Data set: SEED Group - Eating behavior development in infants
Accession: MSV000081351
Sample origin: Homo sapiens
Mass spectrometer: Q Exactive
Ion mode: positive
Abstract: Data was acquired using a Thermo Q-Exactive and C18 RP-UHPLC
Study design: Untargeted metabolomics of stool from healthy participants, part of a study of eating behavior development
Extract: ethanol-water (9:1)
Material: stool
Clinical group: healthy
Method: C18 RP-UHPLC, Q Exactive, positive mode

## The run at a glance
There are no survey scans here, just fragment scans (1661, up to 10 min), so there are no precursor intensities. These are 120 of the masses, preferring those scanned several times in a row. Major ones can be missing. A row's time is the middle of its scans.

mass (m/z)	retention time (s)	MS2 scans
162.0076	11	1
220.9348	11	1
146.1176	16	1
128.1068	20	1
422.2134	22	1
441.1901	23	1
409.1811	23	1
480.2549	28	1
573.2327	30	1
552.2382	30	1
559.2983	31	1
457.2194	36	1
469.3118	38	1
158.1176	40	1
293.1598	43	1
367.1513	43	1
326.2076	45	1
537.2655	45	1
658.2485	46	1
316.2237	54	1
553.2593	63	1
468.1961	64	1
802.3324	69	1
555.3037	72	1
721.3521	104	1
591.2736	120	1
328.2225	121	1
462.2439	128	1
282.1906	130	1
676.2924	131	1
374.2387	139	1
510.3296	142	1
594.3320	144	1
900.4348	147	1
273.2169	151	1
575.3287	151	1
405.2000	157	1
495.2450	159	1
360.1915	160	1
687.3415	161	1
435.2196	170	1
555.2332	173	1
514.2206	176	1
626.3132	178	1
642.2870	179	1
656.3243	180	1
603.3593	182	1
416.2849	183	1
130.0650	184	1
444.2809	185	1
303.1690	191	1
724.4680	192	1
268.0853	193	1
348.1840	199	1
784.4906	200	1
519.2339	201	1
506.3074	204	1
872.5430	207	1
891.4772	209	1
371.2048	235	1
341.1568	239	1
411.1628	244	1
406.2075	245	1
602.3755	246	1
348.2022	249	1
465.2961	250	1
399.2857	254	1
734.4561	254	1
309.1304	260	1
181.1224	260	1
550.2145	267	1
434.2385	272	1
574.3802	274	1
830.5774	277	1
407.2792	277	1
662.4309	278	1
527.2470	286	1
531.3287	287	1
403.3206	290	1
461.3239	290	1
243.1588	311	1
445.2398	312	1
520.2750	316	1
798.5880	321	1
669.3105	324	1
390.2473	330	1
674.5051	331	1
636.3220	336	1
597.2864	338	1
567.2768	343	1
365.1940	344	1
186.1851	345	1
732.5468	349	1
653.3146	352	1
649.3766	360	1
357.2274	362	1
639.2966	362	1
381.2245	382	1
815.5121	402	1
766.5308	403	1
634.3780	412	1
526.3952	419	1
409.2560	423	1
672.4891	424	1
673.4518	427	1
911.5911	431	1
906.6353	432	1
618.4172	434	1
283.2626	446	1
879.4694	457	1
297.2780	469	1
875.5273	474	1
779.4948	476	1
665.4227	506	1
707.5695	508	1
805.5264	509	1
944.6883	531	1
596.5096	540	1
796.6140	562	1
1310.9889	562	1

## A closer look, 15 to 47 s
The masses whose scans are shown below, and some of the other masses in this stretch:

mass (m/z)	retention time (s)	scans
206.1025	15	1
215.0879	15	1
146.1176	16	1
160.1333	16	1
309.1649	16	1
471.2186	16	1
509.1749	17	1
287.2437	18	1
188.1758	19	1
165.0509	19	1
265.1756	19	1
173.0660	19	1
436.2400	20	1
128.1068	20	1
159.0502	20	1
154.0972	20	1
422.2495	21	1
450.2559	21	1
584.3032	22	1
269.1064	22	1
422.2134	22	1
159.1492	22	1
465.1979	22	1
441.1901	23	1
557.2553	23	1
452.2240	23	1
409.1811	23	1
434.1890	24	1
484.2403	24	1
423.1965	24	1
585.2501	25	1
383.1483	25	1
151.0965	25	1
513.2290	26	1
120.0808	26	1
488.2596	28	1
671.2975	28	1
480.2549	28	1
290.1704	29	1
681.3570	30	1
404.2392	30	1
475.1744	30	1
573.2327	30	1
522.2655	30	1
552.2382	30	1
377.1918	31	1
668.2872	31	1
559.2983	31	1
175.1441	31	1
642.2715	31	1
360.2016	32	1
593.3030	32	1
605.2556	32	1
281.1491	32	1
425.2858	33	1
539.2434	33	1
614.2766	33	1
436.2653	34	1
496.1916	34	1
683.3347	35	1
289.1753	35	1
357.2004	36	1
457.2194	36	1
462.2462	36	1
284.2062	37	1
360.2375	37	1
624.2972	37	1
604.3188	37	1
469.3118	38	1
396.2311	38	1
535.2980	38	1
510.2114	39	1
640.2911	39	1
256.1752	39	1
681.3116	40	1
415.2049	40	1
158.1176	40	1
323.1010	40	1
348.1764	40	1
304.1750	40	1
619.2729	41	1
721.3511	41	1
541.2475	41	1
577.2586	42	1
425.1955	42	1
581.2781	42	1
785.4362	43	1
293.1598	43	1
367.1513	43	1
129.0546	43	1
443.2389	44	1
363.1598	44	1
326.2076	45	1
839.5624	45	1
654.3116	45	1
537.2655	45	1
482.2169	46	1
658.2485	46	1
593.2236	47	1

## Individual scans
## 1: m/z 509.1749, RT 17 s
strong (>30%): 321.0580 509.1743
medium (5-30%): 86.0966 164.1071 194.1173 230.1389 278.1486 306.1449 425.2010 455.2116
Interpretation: Likely formula C18H34N2O12 ([M+K]+, ion C18H34KN2O12+). This ion alone may not settle the call. Estimated probability 0.70.
Peaks: 86.0966 C5H12N+ | 164.1071 C10H14NO+ | 194.1173 C11H16NO2+ | 230.1389 C11H20NO4+ | 306.1449 C17H22O5+• | 321.0580 C10H18KO9+ loss of C8H16N2O3 | 425.2010 C18H33O11+ loss of HKN2O | 509.1743 C18H34KN2O12+ (precursor)

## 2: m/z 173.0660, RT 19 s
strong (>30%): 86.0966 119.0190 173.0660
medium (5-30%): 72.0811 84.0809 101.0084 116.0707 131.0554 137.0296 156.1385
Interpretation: Precursor loses C2H2O to 131.0554. Formula: undetermined. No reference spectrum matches.

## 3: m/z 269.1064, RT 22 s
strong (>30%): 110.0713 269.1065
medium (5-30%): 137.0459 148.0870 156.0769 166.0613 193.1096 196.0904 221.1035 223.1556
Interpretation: Best ion formula, uncertain: C11H17N4O2S+. Estimated probability 0.75. Likely class: Carboxylic acids and derivatives.
Peaks: 110.0713 C5H8N3+ loss of C6H9NO2S | 137.0459 C5H5N4O+ loss of C6H12OS | 148.0870 C8H10N3+ loss of C3H7NO2S | 156.0769 C6H10N3O2+ loss of C5H7NS | 166.0613 C7H8N3O2+ loss of C4H9NS | 196.0904 C9H14N3S+ loss of C2H3NO2 | 221.1035 C10H13N4O2+ loss of CH4S | 269.1065 C11H17N4O2S+ (precursor)

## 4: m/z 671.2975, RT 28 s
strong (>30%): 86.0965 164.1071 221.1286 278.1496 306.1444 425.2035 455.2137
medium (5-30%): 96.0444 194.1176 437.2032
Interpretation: Low-mass fragments fit 164.1071 C10H14NO+, 86.0965 C5H12N+. Commonly read as 86.0965 (leucine or isoleucine immonium), though other structures fit. Formula candidates: C26H47N4O16+ 0.14. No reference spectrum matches.

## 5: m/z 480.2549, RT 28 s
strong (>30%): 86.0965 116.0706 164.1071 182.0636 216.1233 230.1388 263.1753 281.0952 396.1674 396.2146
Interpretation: Low-mass fragments fit 116.0706 C5H10NO2+, 86.0965 C5H12N+. Commonly read as 86.0965 (leucine or isoleucine immonium), though other structures fit. Formula: undetermined. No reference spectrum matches.

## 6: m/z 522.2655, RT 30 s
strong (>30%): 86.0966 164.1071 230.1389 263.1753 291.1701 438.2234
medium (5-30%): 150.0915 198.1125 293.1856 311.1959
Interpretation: Low-mass fragments fit 164.1071 C10H14NO+, 150.0915 C9H12NO+, 86.0966 C5H12N+. Commonly read as 86.0966 (leucine or isoleucine immonium), though other structures fit. Formula: undetermined. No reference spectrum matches.

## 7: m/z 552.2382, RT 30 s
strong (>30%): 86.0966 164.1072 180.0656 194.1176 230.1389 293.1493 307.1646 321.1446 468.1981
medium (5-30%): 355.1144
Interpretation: Likely formula C22H37N3O13 ([M+H]+, ion C22H38N3O13+). Estimated probability 0.76.
Peaks: 86.0966 C5H12N+ | 164.1072 C10H14NO+ | 180.0656 C9H10NO3+ | 194.1176 C11H16NO2+ | 230.1389 C11H20NO4+ | 293.1493 C15H21N2O4+ | 307.1646 C16H23N2O4+ | 468.1981 C21H30N3O9+

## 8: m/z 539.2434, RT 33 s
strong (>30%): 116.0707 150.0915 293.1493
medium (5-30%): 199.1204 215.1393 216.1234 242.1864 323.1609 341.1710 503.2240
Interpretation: Likely formula C22H38N2O13 ([M+H]+, ion C22H39N2O13+). Estimated probability 0.85.
Peaks: 116.0707 C5H10NO2+ | 150.0915 C9H12NO+ | 215.1393 C10H19N2O3+ | 216.1234 C10H18NO4+ | 293.1493 C15H21N2O4+ | 341.1710 C16H25N2O6+ loss of C6H14O7 | 503.2240 C22H35N2O11+ loss of 2 H2O

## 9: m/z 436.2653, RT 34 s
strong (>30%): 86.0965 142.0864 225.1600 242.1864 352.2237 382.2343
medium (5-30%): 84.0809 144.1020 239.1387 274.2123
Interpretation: Precursor loses 3 H2O to 382.2343, C6H10O5 to 274.2123. Low-mass fragments fit 144.1020 C7H14NO2+, 142.0864 C7H12NO2+, 86.0965 C5H12N+, 84.0809 C5H10N+. Commonly read as 86.0965 (leucine or isoleucine immonium), 84.0809 (lysine or pipecolate immonium), though other structures fit. Formula candidates: C19H38N3O8+ 0.35. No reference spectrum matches.

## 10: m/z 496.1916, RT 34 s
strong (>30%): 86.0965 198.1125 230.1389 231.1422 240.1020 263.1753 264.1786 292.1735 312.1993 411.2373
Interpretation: Likely formula C22H29N3O10 ([M+H]+, ion C22H30N3O10+). Estimated probability 0.84. Likely class: Carboxylic acids and derivatives. This scan alone may not settle the call.
Peaks: 86.0965 C5H12N+ | 198.1125 C10H16NO3+ | 230.1389 C11H20NO4+ | 240.1020 C15H14NO2+ | 263.1753 C15H23N2O2+

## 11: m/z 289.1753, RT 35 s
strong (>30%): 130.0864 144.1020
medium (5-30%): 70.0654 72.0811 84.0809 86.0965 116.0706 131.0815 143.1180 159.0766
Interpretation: Likely formula C13H24N2O5 ([M+H]+, ion C13H25N2O5+). Estimated probability 0.74.
Peaks: 70.0654 C4H8N+ | 72.0811 C4H10N+ | 84.0809 C5H10N+ | 86.0965 C5H12N+ | 116.0706 C5H10NO2+ loss of C8H15NO3 | 130.0864 C6H12NO2+ loss of C7H13NO3 | 131.0815 C5H11N2O2+ loss of C8H14O3 | 143.1180 C7H15N2O+ loss of C6H10O4 | 144.1020 C7H14NO2+ loss of C6H11NO3 | 159.0766 C6H11N2O3+ loss of C7H14O2

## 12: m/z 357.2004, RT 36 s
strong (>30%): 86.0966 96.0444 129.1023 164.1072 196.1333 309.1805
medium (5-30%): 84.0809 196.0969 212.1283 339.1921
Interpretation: Formula candidates: C17H29N2O6+ 0.79. The first would be C17H28N2O6 as [M+H]+. If C17H29N2O6+: assigned ions: 339.1921 C17H27N2O5+, 309.1805 C16H25N2O4+, 212.1283 C11H18NO3+, 196.1333 C11H18NO2+, 196.0969 C10H14NO3+, 164.1072 C10H14NO+, 129.1023 C6H13N2O+, 96.0444 C5H6NO+, 86.0966 C5H12N+, 84.0809 C5H10N+. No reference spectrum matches.

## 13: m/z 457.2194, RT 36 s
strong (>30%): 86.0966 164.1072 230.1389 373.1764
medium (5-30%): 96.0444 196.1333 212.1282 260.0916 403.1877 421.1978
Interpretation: Likely formula C21H32N2O9 ([M+H]+, ion C21H33N2O9+). Estimated probability 0.80. Likely class: Carboxylic acids and derivatives.
Peaks: 86.0966 C5H12N+ | 96.0444 C5H6NO+ | 164.1072 C10H14NO+ | 196.1333 C11H18NO2+ | 212.1282 C11H18NO3+ | 230.1389 C11H20NO4+ | 373.1764 C20H25N2O5+ | 403.1877 C21H27N2O6+ loss of 3 H2O | 421.1978 C21H29N2O7+ loss of 2 H2O

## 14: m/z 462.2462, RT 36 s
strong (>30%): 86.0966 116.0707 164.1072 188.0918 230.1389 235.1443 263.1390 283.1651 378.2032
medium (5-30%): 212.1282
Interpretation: Likely formula C20H35N3O9 ([M+H]+, ion C20H36N3O9+). Estimated probability 0.84.
Ranked candidates for C20H35N3O9 [M+H]+: CC(C)CC(NC(=O)C(C)NCC(=O)C(O)C(O)C(O)CO)C(=O)N1CCCC1C(=O)O (in silico) (7%) | CCC(C)C(NC(=O)C(C)NCC(=O)C(O)C(O)C(O)CO)C(=O)N1CCCC1C(=O)O (in silico) (5%) | something else (88%)
Peaks: 86.0966 C5H12N+ | 116.0707 C5H10NO2+ | 164.1072 C10H14NO+ | 188.0918 C8H14NO4+ | 212.1282 C11H18NO3+ | 230.1389 C11H20NO4+ | 235.1443 C13H19N2O2+ | 283.1651 C14H23N2O4+ loss of C6H13NO5 | 378.2032 C19H28N3O5+

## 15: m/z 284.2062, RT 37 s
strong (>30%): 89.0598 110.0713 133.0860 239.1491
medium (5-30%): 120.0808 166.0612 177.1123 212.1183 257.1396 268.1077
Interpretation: Likely formula C12H26O6 ([M+NH4]+, ion C12H30NO6+). Estimated probability 0.81. Likely class: Organooxygen compounds.
Peaks: 89.0598 C4H9O2+ | 239.1491 C10H23O6+ loss of C2H7N

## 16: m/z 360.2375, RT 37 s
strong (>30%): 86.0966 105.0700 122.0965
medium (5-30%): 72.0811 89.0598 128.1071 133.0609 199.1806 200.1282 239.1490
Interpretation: Best ion formula, uncertain: C18H34NO6+. Estimated probability 0.78.
Peaks: 89.0598 C4H9O2+ | 105.0700 C8H9+ | 200.1282 C10H18NO3+ loss of C8H16O3 | 239.1490 C10H23O6+ loss of C8H11N

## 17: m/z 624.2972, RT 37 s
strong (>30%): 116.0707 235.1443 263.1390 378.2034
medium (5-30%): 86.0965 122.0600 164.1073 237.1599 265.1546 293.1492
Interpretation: Low-mass fragments fit 164.1073 C10H14NO+, 116.0707 C5H10NO2+, 86.0965 C5H12N+. Formula: undetermined. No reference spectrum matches.

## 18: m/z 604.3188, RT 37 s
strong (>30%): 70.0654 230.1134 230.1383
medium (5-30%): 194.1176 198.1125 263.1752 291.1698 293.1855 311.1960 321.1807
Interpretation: Likely formula C26H45N5O11 ([M+H]+, ion C26H46N5O11+). Estimated probability 0.82.
Peaks: 70.0654 C4H8N+ | 194.1176 C11H16NO2+ | 198.1125 C10H16NO3+ | 230.1134 C9H16N3O4+ | 230.1383 C11H20NO4+ | 263.1752 C15H23N2O2+ | 291.1698 C16H23N2O3+ | 293.1855 C16H25N2O3+ | 311.1960 C16H27N2O4+ | 321.1807 C17H25N2O4+

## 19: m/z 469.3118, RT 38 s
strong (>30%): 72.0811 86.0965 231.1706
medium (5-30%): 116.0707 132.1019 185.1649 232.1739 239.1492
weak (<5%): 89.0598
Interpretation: Low-mass fragments fit 116.0707 C5H10NO2+, 86.0965 C5H12N+, 72.0811 C4H10N+. Commonly read as 86.0965 (leucine or isoleucine immonium), though other structures fit. Formula candidates: C21H45N2O9+ 0.10. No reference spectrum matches.

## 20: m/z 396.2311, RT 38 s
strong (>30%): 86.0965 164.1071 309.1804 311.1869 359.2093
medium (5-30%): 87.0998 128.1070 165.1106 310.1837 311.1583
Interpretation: Low-mass fragments fit 164.1071 C10H14NO+, 86.0965 C5H12N+. Commonly read as 86.0965 (leucine or isoleucine immonium), though other structures fit. Formula: undetermined. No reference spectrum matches.

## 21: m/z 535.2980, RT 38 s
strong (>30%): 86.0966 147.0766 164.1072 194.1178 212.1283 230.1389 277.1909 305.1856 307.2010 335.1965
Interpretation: Low-mass fragments fit 164.1072 C10H14NO+, 147.0766 C5H11N2O3+, 86.0966 C5H12N+. Commonly read as 86.0966 (leucine or isoleucine immonium), though other structures fit. Formula: undetermined. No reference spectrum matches.

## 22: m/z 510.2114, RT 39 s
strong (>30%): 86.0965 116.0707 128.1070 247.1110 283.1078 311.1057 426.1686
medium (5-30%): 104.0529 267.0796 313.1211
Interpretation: Likely formula C20H35N3O10S ([M+H]+, ion C20H36N3O10S+). Estimated probability 0.83.
Ranked candidates for C20H35N3O10S [M+H]+: CSCCC(NC(=O)C(NCC(=O)C(O)C(O)C(O)CO)C(C)O)C(=O)N1CCCC1C(=O)O (in silico) (15%) | something else (85%)
Peaks: 86.0965 C5H12N+ | 104.0529 C4H10NS+ | 116.0707 C5H10NO2+ | 128.1070 C7H14NO+ | 313.1211 C14H21N2O4S+ loss of C6H15NO6 | 426.1686 C19H28N3O6S+

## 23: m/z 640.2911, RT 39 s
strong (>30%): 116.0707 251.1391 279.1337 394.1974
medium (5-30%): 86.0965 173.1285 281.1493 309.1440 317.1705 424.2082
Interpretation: Low-mass fragments fit 116.0707 C5H10NO2+, 86.0965 C5H12N+. Formula candidates: C26H46N3O15+ 0.15. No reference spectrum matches.

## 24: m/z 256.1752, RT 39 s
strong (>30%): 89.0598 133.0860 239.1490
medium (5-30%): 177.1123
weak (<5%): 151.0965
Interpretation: [M+NH4]+ of C10H22O6; probably pentaethylene glycol, OCCOCCOCCOCCOCCO or a near isomer. Estimated probability 0.75. Likely class: Organooxygen compounds.
Ranked candidates for C10H22O6 [M+NH4]+: pentaethylene glycol, OCCOCCOCCOCCOCCO (46%) | something else (54%)
Peaks: 89.0598 C4H9O2+ | 151.0965 C6H15O4+ loss of C4H11NO2 | 177.1123 C8H17O4+ | 239.1490 C10H23O6+ loss of NH3

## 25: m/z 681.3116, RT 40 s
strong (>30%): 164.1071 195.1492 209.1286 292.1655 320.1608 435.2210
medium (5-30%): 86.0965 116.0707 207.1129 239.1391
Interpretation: Low-mass fragments fit 164.1071 C10H14NO+, 116.0707 C5H10NO2+, 86.0965 C5H12N+. Commonly read as 86.0965 (leucine or isoleucine immonium), though other structures fit. Formula: undetermined. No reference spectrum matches.

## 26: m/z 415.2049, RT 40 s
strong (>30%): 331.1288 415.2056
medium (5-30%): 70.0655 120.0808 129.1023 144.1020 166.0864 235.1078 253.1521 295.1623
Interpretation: Likely formula C17H32N2O8 ([M+Na]+, ion C17H32N2NaO8+). Estimated probability 0.80.
Peaks: 70.0655 C4H8N+ | 120.0808 C8H10N+ | 129.1023 C6H13N2O+ | 144.1020 C7H14NO2+ | 166.0864 C9H12NO2+ | 253.1521 C11H22N2NaO3+ loss of C6H10O5 | 295.1623 C13H24N2NaO4+ loss of C4H8O4 | 415.2056 C17H32N2NaO8+ (precursor)

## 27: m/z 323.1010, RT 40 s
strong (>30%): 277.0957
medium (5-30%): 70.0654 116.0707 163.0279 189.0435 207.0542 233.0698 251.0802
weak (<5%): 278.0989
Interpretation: Likely metal adduct ion. Estimated probability 0.51.

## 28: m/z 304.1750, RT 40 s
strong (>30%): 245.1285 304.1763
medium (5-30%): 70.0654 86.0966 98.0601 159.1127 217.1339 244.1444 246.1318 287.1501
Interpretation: [M+H]+ of C15H21N5O2; probably N=C(N)NCCCC1NC(=O)C(Cc2ccccc2)NC1=O or a near isomer. Estimated probability 0.75. Likely class: Carboxylic acids and derivatives.
Peaks: 70.0654 C4H8N+ | 86.0966 C5H12N+ | 98.0601 C5H8NO+ | 159.1127 C7H15N2O2+ loss of C8H7N3 | 217.1339 C13H17N2O+ loss of C2H5N3O | 244.1444 C14H18N3O+ loss of CH4N2O | 245.1285 C14H17N2O2+ loss of CH5N3 | 287.1501 C15H19N4O2+ loss of NH3 | 304.1763 C15H22N5O2+ (precursor)

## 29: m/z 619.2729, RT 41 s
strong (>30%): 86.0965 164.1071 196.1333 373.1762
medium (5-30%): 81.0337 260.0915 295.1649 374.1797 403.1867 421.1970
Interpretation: Low-mass fragments fit 164.1071 C10H14NO+, 86.0965 C5H12N+, 81.0337 C5H5O+. Commonly read as 86.0965 (leucine or isoleucine immonium), though other structures fit. Formula: undetermined. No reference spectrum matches.

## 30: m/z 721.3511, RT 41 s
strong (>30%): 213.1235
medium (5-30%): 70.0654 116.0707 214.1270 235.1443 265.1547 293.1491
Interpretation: Low-mass fragments fit 116.0707 C5H10NO2+, 70.0654 C4H8N+. Commonly read as 70.0654 (proline immonium), though other structures fit. Formula: undetermined. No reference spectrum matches.

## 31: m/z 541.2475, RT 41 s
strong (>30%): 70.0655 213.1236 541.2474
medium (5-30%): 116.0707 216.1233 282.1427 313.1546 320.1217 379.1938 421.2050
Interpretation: Best ion formula, uncertain: C22H38N4NaO10+. Estimated probability 0.59.
Ranked candidates for C22H38N4O10 [M+Na]+: CC(C)CC(NCC(=O)C(O)C(O)C(O)CO)C(=O)NC(CCC(N)=O)C(=O)N1CCCC1C(=O)O (in silico) (7%) | CCC(C)C(NCC(=O)C(O)C(O)C(O)CO)C(=O)NC(CCC(N)=O)C(=O)N1CCCC1C(=O)O (in silico) (4%) | something else (89%)
Peaks: 70.0655 C4H8N+ | 116.0707 C5H10NO2+ | 213.1236 C10H17N2O3+ | 216.1233 C10H18NO4+ | 282.1427 C11H21N3NaO4+ | 320.1217 C13H19N3NaO5+ | 541.2474 C22H38N4NaO10+ (precursor)

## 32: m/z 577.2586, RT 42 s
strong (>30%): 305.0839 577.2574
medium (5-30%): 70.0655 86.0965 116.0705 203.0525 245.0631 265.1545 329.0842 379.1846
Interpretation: Best ion formula, uncertain: C23H42N2NaO13+. This ion alone may not settle the call. Estimated probability 0.72.
Peaks: 70.0655 C4H8N+ | 86.0965 C5H12N+ | 116.0705 C5H10NO2+ | 203.0525 C6H12NaO6+ | 245.0631 C8H14NaO7+ | 265.1545 C14H21N2O3+ | 379.1846 C17H28N2NaO6+ loss of C6H14O7 | 577.2574 C23H42N2NaO13+ (precursor)

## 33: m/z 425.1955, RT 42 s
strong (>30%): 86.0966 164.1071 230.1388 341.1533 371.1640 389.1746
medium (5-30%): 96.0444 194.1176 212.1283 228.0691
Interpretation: Best ion formula, uncertain: C17H33N2O8S+. Estimated probability 0.57.
Peaks: 86.0966 C5H12N+ | 96.0444 C5H6NO+ | 164.1071 C10H14NO+ | 194.1176 C11H16NO2+ | 212.1283 C11H18NO3+ | 228.0691 C10H14NO3S+ | 230.1388 C11H20NO4+ loss of C6H13NO4S | 341.1533 C16H25N2O4S+ | 371.1640 C17H27N2O5S+ loss of 3 H2O | 389.1746 C17H29N2O6S+ loss of 2 H2O

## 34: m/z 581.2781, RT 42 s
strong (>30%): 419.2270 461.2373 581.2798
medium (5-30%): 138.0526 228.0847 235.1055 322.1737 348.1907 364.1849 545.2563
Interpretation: Likely formula C25H42N4O10 ([M+Na]+, ion C25H42N4NaO10+). Estimated probability 0.78.
Peaks: 138.0526 C5H9NNaO2+ | 228.0847 C8H15NNaO5+ | 235.1055 C10H16N2NaO3+ | 322.1737 C14H25N3NaO4+ | 419.2270 C19H32N4NaO5+ loss of C6H10O5 | 581.2798 C25H42N4NaO10+ (precursor)

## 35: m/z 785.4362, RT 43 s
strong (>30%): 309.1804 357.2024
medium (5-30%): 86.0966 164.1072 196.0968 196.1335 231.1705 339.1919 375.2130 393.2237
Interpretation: Appears at about the same time as scan 26, and the two masses fit one molecule, C17H32N2O8, as [M+Na]+ there and [2M+H]+ here. Without that clue: Low-mass fragments fit 164.1072 C10H14NO+, 86.0966 C5H12N+. Commonly read as 86.0966 (leucine or isoleucine immonium), though other structures fit. Formula: undetermined. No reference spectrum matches.

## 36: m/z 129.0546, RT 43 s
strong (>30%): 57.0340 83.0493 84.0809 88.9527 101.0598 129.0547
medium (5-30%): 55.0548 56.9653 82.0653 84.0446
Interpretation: Precursor loses CO to 101.0598, CH2O2 to 83.0493, C2H2O3 to 55.0548. Low-mass fragments fit 101.0598 C5H9O2+, 84.0446 C4H6NO+, 83.0493 C5H7O+, 57.0340 C3H5O+, 55.0548 C4H7+. Commonly read as 84.0446 (glutamate or glutamine fragment), though other structures fit. Formula: undetermined. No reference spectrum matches.

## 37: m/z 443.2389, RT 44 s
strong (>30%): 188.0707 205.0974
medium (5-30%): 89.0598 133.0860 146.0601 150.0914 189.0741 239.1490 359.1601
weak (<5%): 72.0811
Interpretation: Low-mass fragments fit 150.0914 C9H12NO+, 89.0598 C4H9O2+. Commonly read as 89.0598 (polyethylene glycol unit), though other structures fit. Formula candidates: C21H35N2O8+ 0.41. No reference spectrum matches.

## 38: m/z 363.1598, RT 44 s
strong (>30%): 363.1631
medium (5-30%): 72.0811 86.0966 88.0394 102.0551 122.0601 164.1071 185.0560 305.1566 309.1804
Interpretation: Low-mass fragments fit 164.1071 C10H14NO+, 102.0551 C4H8NO2+, 88.0394 C3H6NO2+, 86.0966 C5H12N+, 72.0811 C4H10N+. Commonly read as 86.0966 (leucine or isoleucine immonium), though other structures fit. Formula: undetermined. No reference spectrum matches.

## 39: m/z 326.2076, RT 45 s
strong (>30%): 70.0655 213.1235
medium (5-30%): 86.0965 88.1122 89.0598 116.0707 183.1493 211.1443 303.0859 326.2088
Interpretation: [M+H]+ of C16H27N3O4; a weak lead is Ile-Pro-Pro, CCC(C)C(N)C(=O)N1CCCC1C(=O)N1CCCC1C(=O)O or something close to it. Estimated probability 0.55. Likely class: Polypeptides.
Peaks: 70.0655 C4H8N+ | 86.0965 C5H12N+ | 88.1122 C5H14N+ | 116.0707 C5H10NO2+ | 183.1493 C10H19N2O+ loss of C6H9NO3 | 211.1443 C11H19N2O2+ loss of C5H9NO2 | 213.1235 C10H17N2O3+ loss of C6H11NO | 326.2088 C16H28N3O4+ (precursor)

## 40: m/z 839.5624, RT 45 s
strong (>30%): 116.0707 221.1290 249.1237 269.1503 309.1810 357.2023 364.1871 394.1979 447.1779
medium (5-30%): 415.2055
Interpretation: Low-mass fragments fit 116.0707 C5H10NO2+. Formula: undetermined. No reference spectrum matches.

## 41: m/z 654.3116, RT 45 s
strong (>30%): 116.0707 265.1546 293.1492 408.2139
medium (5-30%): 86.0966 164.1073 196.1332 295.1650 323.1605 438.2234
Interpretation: Low-mass fragments fit 164.1073 C10H14NO+, 116.0707 C5H10NO2+, 86.0966 C5H12N+. Commonly read as 86.0966 (leucine or isoleucine immonium), though other structures fit. Formula: undetermined. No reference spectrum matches.

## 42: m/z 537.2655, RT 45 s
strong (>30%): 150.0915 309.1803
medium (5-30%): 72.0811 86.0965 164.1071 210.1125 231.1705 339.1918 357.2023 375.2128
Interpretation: Precursor loses C6H10O5 to 375.2128, C6H12O6 to 357.2023. Formula candidates: C23H41N2O12+ 0.53; C24H45N2O7S2+ 0.09. If C23H41N2O12+: assigned ions: 375.2128 C17H31N2O7+, 357.2023 C17H29N2O6+, 339.1918 C17H27N2O5+, 309.1803 C16H25N2O4+, 231.1705 C11H23N2O3+, 210.1125 C11H16NO3+, 164.1071 C10H14NO+, 150.0915 C9H12NO+, 86.0965 C5H12N+, 72.0811 C4H10N+. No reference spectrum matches.

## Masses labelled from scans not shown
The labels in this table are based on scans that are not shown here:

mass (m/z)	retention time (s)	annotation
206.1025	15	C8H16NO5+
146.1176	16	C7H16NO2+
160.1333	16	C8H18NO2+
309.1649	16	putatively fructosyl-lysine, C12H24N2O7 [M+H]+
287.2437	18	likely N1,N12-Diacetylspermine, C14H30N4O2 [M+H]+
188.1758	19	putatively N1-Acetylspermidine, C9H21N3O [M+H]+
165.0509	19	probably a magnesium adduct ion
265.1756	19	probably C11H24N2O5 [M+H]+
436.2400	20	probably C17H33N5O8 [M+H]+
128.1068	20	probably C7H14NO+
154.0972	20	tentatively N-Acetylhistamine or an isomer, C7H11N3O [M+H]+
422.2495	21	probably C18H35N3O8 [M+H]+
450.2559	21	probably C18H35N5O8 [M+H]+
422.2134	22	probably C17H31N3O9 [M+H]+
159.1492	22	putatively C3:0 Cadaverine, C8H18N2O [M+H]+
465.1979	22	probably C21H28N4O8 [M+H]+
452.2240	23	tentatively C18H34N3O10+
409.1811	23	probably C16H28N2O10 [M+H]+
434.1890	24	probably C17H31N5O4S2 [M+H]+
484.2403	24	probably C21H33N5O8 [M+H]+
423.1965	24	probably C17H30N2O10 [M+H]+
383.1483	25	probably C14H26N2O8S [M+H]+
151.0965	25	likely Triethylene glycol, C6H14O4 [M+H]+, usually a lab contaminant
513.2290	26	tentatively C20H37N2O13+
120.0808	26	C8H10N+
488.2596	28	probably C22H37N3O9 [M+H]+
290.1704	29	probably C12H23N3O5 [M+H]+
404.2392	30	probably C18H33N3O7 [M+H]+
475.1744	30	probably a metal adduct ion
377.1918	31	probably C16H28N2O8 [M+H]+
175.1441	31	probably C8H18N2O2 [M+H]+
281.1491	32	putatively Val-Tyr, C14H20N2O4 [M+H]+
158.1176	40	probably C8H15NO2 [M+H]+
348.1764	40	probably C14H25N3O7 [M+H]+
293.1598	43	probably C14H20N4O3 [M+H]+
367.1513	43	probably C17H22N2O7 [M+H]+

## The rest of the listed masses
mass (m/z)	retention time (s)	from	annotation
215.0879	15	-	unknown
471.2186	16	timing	probably [M+H]+ of the molecule that gives 509.1749 (C18H34N2O12)
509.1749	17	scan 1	probably C18H34N2O12 [M+K]+
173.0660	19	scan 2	unknown
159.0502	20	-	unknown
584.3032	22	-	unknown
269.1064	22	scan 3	tentatively C11H17N4O2S+
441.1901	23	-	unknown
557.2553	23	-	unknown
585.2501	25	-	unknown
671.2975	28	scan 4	unknown
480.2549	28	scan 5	unknown
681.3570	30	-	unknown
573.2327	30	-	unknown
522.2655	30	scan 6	unknown
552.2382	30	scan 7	probably C22H37N3O13 [M+H]+
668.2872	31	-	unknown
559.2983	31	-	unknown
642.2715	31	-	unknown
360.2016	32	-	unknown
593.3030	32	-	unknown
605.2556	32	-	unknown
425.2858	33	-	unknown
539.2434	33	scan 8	probably C22H38N2O13 [M+H]+
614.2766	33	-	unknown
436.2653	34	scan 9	unknown
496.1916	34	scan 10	probably C22H29N3O10 [M+H]+
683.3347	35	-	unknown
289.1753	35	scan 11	probably C13H24N2O5 [M+H]+
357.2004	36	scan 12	unknown
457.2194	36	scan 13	probably C21H32N2O9 [M+H]+
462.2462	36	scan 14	probably C20H35N3O9 [M+H]+
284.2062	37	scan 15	probably C12H26O6 [M+NH4]+
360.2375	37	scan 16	tentatively C18H34NO6+
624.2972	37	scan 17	unknown
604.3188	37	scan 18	probably C26H45N5O11 [M+H]+
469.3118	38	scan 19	unknown
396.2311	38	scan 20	unknown
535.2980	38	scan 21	unknown
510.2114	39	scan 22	probably C20H35N3O10S [M+H]+
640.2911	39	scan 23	unknown
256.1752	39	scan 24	likely pentaethylene glycol or an isomer, C10H22O6 [M+NH4]+, usually a lab contaminant
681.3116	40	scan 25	unknown
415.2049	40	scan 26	probably C17H32N2O8 [M+Na]+
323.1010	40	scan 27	probably a metal adduct ion
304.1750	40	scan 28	likely N=C(N)NCCCC1NC(=O)C(Cc2ccccc2)NC1=O or an isomer, C15H21N5O2 [M+H]+
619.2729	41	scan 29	unknown
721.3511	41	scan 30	unknown
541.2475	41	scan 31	tentatively C22H38N4NaO10+
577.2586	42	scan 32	tentatively C23H42N2NaO13+
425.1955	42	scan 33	tentatively C17H33N2O8S+
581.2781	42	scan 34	probably C25H42N4O10 [M+Na]+
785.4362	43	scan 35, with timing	probably [2M+H]+ of the molecule that gives 415.2049 (C17H32N2O8)
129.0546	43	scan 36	unknown
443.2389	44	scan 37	unknown
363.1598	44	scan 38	unknown
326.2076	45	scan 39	tentatively Ile-Pro-Pro or an isomer, C16H27N3O4 [M+H]+
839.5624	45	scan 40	unknown
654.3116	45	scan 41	unknown
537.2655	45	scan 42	unknown
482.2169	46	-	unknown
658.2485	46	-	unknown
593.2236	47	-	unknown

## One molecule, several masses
- At 17 s, 2 masses probably come from one molecule, C18H34N2O12: 509.1749 [M+K]+ and 471.2186 [M+H]+.
- At 40 s, 2 masses probably come from one molecule, C17H32N2O8: 415.2049 [M+Na]+ and 785.4362 [2M+H]+.